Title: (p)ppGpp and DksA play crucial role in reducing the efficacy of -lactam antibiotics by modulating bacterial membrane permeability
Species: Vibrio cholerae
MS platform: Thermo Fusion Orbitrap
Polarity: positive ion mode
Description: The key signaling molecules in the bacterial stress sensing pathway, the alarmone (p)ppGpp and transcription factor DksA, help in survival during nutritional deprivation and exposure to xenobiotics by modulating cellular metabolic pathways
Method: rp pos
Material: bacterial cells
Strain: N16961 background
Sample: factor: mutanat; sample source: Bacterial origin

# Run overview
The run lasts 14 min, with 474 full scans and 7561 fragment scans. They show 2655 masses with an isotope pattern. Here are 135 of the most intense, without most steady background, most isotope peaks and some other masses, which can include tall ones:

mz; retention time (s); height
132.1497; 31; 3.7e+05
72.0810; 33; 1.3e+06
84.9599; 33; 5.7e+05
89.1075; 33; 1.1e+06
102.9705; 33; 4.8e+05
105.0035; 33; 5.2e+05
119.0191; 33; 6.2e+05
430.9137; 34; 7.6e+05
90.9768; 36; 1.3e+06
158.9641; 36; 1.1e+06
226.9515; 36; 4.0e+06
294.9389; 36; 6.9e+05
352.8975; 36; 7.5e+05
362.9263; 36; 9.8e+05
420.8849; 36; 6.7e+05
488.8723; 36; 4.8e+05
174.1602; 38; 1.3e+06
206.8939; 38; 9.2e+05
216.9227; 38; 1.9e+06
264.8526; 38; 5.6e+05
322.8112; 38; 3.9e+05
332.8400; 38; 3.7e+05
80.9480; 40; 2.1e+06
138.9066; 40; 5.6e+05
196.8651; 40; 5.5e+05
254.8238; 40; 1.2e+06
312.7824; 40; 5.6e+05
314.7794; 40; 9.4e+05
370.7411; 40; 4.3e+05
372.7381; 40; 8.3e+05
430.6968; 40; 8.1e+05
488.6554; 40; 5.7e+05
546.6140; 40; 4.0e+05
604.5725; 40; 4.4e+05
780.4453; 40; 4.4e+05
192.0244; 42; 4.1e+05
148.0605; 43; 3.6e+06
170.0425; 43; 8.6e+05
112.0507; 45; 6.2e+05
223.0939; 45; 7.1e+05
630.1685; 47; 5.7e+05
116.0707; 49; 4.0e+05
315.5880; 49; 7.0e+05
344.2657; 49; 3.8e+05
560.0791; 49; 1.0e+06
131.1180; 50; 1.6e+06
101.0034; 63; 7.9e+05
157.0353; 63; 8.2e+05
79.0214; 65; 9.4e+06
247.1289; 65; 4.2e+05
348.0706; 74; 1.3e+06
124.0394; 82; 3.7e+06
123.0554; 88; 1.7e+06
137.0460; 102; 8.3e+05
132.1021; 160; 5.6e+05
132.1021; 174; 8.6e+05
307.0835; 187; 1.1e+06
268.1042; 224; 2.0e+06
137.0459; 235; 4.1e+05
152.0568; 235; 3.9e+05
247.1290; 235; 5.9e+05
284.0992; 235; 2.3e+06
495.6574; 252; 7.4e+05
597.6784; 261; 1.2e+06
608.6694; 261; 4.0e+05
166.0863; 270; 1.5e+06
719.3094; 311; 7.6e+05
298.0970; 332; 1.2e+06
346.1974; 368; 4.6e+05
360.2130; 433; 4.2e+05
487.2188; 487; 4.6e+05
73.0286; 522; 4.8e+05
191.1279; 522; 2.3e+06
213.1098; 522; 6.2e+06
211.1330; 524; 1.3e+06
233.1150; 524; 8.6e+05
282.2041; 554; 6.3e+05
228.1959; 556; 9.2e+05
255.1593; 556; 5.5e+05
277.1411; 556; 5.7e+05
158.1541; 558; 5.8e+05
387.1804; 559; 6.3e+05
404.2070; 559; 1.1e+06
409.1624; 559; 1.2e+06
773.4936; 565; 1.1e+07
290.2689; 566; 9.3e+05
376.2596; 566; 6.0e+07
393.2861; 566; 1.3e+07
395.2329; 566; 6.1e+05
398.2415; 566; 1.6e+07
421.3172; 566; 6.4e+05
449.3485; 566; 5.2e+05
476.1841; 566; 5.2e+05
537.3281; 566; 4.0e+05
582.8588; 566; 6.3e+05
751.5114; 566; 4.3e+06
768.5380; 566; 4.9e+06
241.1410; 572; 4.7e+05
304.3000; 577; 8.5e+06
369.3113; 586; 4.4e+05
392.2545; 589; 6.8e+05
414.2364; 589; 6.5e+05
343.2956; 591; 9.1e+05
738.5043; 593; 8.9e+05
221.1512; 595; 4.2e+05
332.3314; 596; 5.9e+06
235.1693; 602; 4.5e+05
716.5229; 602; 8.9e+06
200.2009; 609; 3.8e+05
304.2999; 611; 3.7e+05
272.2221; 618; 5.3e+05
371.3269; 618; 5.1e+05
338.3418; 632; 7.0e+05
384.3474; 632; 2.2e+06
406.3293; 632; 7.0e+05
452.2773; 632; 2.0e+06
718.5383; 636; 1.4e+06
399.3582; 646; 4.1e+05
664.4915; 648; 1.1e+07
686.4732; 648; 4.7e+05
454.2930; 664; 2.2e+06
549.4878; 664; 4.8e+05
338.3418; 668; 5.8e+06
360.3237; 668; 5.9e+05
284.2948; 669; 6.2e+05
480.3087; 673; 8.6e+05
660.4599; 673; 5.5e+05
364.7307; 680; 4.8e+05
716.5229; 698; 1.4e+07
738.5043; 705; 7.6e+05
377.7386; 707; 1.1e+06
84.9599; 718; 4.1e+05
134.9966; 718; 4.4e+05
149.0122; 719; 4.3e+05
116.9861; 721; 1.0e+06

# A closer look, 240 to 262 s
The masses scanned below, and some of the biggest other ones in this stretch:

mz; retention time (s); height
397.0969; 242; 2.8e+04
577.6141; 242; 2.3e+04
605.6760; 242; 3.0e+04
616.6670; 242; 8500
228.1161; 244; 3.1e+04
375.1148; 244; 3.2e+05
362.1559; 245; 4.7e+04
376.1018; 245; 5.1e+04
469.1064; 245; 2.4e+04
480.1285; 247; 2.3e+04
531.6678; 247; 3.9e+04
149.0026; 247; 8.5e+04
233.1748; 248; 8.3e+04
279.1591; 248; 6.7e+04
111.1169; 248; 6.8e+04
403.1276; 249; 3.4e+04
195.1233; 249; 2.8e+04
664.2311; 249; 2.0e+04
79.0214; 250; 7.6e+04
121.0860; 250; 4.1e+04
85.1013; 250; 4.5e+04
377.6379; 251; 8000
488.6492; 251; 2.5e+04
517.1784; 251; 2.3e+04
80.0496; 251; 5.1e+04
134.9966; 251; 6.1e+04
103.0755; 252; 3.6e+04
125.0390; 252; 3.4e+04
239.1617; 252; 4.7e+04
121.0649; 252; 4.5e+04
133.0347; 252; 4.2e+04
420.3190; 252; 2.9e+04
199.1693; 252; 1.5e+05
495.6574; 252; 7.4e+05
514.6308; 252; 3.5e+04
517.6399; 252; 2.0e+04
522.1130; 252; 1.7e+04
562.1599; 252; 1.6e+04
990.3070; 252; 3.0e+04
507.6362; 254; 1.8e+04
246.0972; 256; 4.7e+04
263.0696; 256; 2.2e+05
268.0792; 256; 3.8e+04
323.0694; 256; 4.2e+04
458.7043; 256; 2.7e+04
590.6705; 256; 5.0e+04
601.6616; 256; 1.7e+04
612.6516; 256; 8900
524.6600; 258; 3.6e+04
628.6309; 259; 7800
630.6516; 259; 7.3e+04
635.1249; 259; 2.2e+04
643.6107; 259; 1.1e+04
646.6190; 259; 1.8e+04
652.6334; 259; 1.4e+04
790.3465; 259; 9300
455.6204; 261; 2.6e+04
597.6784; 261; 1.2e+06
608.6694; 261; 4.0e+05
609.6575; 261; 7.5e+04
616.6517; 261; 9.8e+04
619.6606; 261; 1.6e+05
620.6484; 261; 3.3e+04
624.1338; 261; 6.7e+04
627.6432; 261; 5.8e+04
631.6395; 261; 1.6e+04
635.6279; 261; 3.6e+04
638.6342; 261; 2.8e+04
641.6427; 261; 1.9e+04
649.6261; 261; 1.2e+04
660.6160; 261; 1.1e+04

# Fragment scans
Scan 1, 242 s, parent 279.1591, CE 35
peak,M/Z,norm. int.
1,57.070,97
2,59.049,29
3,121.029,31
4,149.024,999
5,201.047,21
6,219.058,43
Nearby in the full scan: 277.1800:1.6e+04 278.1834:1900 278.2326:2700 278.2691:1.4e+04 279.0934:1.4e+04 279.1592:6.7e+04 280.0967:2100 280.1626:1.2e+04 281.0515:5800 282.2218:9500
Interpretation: Likely Dibutyl phthalate, CCCCOC(=O)c1ccccc1C(=O)OCCCC or a close isomer (C16H22O4, [M+H]+). Class: Benzene and substituted derivatives.
Annotated peaks:
57.070 C4H9+
149.024 C8H5O3+ loss of C8H18O

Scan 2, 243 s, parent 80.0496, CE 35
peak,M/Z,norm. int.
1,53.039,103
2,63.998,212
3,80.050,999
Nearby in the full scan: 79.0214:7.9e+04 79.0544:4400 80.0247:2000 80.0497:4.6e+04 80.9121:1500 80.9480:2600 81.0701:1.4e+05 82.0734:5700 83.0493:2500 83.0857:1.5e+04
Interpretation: Ion formula probably C5H6N+.

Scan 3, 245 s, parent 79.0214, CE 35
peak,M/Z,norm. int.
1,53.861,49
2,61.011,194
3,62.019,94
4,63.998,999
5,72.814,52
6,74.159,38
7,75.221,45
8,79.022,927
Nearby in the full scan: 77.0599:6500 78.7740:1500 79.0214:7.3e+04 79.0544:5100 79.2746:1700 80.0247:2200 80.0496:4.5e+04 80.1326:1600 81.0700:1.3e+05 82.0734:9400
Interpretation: Dimethyl sulfoxide, C[S+](C)[O-]; C2H6OS, [M+H]+. No standard was run.
Annotated peaks:
61.011 C2H5S+ loss of H2O
79.022 precursor
Ranked candidates for C2H6OS [M+H]+:
Dimethyl sulfoxide, C[S+](C)[O-]: 0.90
none of these: 0.10

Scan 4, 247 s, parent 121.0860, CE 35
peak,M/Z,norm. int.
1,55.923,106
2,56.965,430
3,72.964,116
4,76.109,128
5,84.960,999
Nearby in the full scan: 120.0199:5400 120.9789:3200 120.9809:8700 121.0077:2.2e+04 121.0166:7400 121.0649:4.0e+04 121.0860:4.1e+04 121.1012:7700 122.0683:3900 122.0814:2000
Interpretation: Ion formula probably C5H13O3+. Much of the strong signal is not assigned to this ion. The spectrum may be mixed.

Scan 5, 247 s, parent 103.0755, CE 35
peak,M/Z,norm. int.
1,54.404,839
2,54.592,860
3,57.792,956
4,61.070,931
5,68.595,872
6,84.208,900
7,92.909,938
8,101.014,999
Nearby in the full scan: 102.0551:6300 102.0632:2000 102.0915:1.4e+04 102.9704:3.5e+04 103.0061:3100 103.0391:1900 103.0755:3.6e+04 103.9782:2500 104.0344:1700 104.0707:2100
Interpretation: C5H11O2+; most likely C5H10O2 as [M+H]+. No structure assigned. Much of the strong signal is not assigned to this ion. The spectrum may be mixed.

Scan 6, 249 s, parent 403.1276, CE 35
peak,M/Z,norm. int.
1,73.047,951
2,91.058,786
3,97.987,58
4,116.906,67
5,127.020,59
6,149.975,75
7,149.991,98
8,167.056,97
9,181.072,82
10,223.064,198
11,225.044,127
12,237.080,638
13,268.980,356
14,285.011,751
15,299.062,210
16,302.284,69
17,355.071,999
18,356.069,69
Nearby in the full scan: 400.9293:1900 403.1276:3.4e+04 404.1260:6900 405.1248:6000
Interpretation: Reads as siloxane background ion.

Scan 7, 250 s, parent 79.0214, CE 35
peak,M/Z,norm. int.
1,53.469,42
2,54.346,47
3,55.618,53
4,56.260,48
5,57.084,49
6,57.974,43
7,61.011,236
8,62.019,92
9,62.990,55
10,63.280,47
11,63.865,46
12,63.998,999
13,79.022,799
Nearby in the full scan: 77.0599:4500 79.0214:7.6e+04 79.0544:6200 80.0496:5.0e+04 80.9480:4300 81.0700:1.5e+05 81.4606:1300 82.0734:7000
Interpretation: Likely Dimethyl sulfoxide, C[S+](C)[O-] (C2H6OS, [M+H]+). A better scan would help confirm this.
Annotated peaks:
61.011 C2H5S+ loss of H2O
62.990 CH3OS+ loss of CH4
79.022 precursor
Ranked candidates for C2H6OS [M+H]+:
Dimethyl sulfoxide, C[S+](C)[O-]: 0.84
none of these: 0.16

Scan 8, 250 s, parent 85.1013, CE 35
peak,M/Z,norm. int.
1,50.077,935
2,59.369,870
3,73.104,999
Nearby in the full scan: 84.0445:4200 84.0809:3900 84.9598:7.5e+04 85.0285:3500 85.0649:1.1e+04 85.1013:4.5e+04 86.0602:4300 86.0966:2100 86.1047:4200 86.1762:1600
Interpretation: Ion formula probably C6H13+. A better scan would help confirm this. Much of the strong signal is not assigned to this ion. The spectrum may be mixed.

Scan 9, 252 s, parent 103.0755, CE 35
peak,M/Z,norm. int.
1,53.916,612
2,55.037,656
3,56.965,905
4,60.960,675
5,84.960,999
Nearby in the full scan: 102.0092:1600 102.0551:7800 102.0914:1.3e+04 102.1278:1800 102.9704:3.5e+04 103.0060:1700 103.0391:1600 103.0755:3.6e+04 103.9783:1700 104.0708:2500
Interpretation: C5H11O2+; most likely C5H10O2 as [M+H]+. No structure assigned. Much of the strong signal is not assigned to this ion. The spectrum may be mixed.

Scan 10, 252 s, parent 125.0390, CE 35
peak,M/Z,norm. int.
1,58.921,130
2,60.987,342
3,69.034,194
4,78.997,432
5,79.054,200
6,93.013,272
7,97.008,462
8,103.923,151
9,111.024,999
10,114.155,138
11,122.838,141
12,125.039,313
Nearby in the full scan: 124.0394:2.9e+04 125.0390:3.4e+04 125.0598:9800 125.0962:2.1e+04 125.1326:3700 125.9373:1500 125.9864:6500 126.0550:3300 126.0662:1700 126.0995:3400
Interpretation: Likely aluminium adduct ion: AlC2H10O4+. The spectrum may be mixed.

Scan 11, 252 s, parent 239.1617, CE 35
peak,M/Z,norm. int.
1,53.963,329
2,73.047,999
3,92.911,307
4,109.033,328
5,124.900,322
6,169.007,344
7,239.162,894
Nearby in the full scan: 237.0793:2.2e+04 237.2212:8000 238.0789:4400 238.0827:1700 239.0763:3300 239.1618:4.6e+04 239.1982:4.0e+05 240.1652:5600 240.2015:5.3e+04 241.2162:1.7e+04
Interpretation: Reads as siloxane background ion. A better scan would help confirm this. The spectrum may be mixed.

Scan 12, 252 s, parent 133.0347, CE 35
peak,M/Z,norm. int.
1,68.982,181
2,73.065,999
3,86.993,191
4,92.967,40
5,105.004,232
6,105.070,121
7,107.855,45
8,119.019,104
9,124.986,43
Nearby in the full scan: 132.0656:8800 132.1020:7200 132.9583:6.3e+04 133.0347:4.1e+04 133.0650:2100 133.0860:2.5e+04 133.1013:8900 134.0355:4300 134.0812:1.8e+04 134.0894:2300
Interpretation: Likely magnesium adduct ion: MgC3H9O4+. The spectrum may be mixed.

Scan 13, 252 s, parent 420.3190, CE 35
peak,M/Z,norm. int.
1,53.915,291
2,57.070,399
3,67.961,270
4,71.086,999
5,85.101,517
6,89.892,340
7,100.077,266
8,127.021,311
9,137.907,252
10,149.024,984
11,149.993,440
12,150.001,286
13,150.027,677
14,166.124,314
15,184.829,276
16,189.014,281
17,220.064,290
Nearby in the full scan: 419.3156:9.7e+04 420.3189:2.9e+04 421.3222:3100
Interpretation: Ion formula C26H43O4+; adduct and structure open. What was isolated is the M+1 isotope of that ion.

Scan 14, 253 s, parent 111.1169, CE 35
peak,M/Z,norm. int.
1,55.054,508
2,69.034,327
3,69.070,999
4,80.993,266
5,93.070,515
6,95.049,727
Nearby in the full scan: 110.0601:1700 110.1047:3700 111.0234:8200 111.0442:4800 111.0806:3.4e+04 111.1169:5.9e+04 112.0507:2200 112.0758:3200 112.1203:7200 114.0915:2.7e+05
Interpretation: Ion formula C8H15+; adduct and structure open. A better scan would help confirm this.

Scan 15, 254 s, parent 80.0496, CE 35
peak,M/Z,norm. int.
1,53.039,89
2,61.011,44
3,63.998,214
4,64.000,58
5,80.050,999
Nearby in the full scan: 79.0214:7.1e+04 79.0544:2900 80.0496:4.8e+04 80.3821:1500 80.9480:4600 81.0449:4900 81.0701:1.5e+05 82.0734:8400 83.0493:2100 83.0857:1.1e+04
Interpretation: Ion formula probably C5H6N+.

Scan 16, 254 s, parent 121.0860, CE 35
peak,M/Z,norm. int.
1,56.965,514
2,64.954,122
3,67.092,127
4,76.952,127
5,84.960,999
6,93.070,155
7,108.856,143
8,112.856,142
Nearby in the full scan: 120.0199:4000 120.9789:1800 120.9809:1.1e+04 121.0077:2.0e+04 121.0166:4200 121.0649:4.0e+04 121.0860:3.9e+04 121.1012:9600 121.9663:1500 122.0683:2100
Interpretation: Ion formula probably C5H13O3+. A better scan would help confirm this. Much of the strong signal is not assigned to this ion. The spectrum may be mixed.

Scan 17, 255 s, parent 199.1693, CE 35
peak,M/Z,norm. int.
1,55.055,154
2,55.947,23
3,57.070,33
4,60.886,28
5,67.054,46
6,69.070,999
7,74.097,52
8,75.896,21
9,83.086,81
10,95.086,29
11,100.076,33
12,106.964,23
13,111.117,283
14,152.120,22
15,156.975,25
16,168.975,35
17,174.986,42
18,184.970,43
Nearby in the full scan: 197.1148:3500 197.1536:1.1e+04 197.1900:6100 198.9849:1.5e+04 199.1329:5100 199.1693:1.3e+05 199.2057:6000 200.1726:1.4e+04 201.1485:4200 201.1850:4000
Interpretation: C12H23O2+; most likely C12H22O2 as [M+H]+. No structure assigned.
Annotated peaks:
55.055 C4H7+ loss of C8H16O2
67.054 C5H7+ loss of C7H16O2
69.070 C5H9+ loss of C7H14O2
83.086 C6H11+ loss of C6H12O2
111.117 C8H15+ loss of C4H8O2

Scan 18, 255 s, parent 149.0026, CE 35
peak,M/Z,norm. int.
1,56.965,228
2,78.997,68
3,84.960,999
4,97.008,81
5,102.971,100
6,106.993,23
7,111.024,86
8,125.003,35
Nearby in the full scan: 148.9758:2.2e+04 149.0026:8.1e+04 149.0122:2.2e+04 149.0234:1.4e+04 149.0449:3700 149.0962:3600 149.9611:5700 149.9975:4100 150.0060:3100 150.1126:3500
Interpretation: Likely calcium adduct ion: CaC5H5N2O+.

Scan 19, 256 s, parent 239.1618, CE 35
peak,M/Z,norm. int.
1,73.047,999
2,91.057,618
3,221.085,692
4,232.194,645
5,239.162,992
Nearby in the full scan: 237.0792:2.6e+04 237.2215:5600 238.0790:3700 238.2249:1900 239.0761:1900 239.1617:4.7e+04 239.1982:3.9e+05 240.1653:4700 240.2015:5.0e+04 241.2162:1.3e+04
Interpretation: Reads as siloxane background ion. A better scan would help confirm this. The spectrum may be mixed.

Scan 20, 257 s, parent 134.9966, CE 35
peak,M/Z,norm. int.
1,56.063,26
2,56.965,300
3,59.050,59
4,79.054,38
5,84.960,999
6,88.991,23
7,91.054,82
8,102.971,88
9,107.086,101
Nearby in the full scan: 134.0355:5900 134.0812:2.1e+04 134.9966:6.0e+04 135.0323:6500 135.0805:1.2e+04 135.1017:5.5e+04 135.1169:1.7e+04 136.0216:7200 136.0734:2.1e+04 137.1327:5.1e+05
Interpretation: Likely calcium adduct ion: CaC2H7O4+. The spectrum may be mixed.

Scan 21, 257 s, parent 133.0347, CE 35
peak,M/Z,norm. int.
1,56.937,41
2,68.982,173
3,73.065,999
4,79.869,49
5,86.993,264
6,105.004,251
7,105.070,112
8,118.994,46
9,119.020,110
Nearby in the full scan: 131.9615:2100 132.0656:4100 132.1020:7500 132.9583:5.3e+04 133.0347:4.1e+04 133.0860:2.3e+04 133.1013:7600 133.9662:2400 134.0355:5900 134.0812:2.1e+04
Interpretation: Likely magnesium adduct ion: MgC3H9O4+. The spectrum may be mixed.

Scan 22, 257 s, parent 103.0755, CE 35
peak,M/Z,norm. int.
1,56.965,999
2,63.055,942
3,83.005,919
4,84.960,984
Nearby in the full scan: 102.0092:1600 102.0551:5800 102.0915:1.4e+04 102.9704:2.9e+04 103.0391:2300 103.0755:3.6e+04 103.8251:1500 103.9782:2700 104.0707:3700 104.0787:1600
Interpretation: C5H11O2+; most likely C5H10O2 as [M+H]+. No structure assigned. Much of the strong signal is not assigned to this ion.

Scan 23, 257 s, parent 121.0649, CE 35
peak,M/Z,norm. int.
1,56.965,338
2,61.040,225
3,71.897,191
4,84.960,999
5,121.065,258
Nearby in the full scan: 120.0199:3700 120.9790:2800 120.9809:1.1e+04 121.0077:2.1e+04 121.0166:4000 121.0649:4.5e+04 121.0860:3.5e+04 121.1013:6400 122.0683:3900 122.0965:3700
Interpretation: Ion formula probably C8H9O+. May be an in-source fragment. Much of the strong signal is not assigned to this ion. The spectrum may be mixed.

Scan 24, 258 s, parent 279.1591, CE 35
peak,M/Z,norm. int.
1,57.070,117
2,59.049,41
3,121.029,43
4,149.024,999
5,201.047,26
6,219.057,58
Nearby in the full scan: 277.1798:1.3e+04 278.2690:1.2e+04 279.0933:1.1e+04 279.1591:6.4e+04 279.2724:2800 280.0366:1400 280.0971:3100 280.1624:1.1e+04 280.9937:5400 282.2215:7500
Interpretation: Likely Dibutyl phthalate, CCCCOC(=O)c1ccccc1C(=O)OCCCC or a close isomer (C16H22O4, [M+H]+). Class: Benzene and substituted derivatives.
Annotated peaks:
57.070 C4H9+
59.049 C3H7O+
121.029 C7H5O2+ loss of C9H18O2
149.024 C8H5O3+ loss of C8H18O

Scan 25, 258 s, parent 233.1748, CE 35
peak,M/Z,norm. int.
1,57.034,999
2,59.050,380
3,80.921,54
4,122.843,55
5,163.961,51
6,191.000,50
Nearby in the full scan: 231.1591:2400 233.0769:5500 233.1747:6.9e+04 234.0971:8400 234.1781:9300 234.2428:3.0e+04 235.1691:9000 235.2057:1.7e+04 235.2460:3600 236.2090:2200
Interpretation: Ion formula probably C12H25O4+.
Annotated peaks:
57.034 C3H5O+ loss of C9H20O3
59.050 C3H7O+ loss of C9H18O3
Ranked candidates:
Tetrapropylene glycol, CC(O)COC(C)COC(C)COC(C)CO as [M+H-H2O]+: 0.05
3-[3-(3-prop-2-enoxypropoxy)propoxy]propan-1-ol, C=CCOCCCOCCCOCCCO as [M+H]+: 0.05
CC=COC(C)COCC(C)OCC(C)O as [M+H]+ (in silico): 0.03
none of these: 0.87

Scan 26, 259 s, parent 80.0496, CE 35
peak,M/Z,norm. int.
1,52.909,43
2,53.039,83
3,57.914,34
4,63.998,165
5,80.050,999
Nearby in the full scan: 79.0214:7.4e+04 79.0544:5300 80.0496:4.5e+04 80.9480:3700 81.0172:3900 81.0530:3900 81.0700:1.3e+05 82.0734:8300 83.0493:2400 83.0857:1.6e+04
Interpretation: Ion formula probably C5H6N+.

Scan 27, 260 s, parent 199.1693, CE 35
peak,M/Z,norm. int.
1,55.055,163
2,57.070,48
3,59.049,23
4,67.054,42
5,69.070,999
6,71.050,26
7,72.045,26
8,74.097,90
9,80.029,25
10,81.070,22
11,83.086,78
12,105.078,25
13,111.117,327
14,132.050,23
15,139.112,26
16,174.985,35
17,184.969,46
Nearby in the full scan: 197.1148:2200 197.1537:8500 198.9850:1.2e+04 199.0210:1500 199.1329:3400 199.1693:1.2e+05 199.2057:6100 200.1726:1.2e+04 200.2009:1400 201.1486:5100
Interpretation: C12H23O2+; most likely C12H22O2 as [M+H]+. No structure assigned.
Annotated peaks:
55.055 C4H7+ loss of C8H16O2
57.070 C4H9+ loss of C8H14O2
67.054 C5H7+ loss of C7H16O2
69.070 C5H9+ loss of C7H14O2
83.086 C6H11+ loss of C6H12O2
111.117 C8H15+ loss of C4H8O2

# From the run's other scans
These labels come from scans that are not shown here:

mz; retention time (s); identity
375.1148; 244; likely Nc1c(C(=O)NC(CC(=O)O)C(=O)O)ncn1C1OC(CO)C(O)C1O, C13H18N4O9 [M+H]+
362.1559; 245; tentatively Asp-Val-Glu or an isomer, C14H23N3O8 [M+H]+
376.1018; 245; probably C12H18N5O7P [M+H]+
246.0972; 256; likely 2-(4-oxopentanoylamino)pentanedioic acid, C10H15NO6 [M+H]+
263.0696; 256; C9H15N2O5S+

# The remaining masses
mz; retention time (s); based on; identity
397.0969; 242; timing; probably [M+Na]+ of the molecule that gives 375.1148 (C13H18N4O9)
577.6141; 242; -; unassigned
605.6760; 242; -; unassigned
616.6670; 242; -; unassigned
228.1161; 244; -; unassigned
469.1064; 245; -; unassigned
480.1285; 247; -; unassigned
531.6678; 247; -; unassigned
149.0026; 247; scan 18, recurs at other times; probably a calcium adduct ion (perhaps background, or a peak's tail)
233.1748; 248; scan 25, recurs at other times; tentatively C12H25O4+ (perhaps background, or a peak's tail)
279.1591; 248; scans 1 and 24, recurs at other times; likely Dibutyl phthalate or an isomer, C16H22O4 [M+H]+, usually a lab contaminant (perhaps background, or a peak's tail)
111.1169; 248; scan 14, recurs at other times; probably C8H15+ (perhaps background, or a peak's tail)
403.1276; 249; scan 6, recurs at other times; probably a siloxane background ion (perhaps background, or a peak's tail)
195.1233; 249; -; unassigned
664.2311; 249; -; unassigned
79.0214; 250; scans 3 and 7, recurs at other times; Dimethyl sulfoxide, C2H6OS [M+H]+, usually a lab contaminant (perhaps background, or a peak's tail)
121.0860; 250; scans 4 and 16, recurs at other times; tentatively C5H13O3+ (the spectrum may be mixed) (perhaps background, or a peak's tail)
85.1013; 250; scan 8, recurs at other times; tentatively C6H13+ (the spectrum may be mixed) (perhaps background, or a peak's tail)
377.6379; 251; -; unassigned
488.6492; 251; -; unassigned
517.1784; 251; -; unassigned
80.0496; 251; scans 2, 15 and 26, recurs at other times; tentatively C5H6N+ (perhaps background, or a peak's tail)
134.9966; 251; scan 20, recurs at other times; probably a calcium adduct ion (perhaps background, or a peak's tail)
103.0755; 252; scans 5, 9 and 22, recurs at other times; probably C5H10O2 [M+H]+ (the spectrum may be mixed) (perhaps background, or a peak's tail)
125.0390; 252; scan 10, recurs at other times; probably an aluminium adduct ion (perhaps background, or a peak's tail)
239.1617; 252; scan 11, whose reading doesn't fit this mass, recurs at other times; unassigned (perhaps background, or a peak's tail)
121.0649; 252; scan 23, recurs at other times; tentatively C8H9O+ (the spectrum may be mixed) (perhaps background, or a peak's tail)
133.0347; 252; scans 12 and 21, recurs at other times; probably a magnesium adduct ion (perhaps background, or a peak's tail)
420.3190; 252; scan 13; perhaps an isotope peak of C26H43O4+
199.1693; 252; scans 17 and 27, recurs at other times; probably C12H22O2 [M+H]+ (perhaps background, or a peak's tail)
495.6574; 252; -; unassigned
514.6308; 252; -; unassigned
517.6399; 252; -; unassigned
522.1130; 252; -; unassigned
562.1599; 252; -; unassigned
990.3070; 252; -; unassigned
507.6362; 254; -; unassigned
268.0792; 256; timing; probably [M+Na]+ of the molecule that gives 246.0972 (likely 2-(4-oxopentanoylamino)pentanedioic acid)
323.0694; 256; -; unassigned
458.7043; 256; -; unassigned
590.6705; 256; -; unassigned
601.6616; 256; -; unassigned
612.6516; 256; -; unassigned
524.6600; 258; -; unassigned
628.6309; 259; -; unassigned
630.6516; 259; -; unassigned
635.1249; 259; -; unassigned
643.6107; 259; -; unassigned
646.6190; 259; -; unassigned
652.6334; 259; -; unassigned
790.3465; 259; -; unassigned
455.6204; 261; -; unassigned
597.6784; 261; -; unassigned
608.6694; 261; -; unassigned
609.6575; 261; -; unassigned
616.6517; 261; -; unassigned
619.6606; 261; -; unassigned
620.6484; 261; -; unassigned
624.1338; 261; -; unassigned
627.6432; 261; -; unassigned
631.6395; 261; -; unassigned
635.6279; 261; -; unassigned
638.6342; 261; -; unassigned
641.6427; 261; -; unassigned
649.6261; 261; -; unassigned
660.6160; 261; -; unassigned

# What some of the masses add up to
- At 244 s, 2 masses probably come from one molecule, likely Nc1c(C(=O)NC(CC(=O)O)C(=O)O)ncn1C1OC(CO)C(O)C1O (C13H18N4O9): 375.1148 [M+H]+ and 397.0969 [M+Na]+.
- At 256 s, 2 masses probably come from one molecule, likely 2-(4-oxopentanoylamino)pentanedioic acid (C10H15NO6): 246.0972 [M+H]+ and 268.0792 [M+Na]+.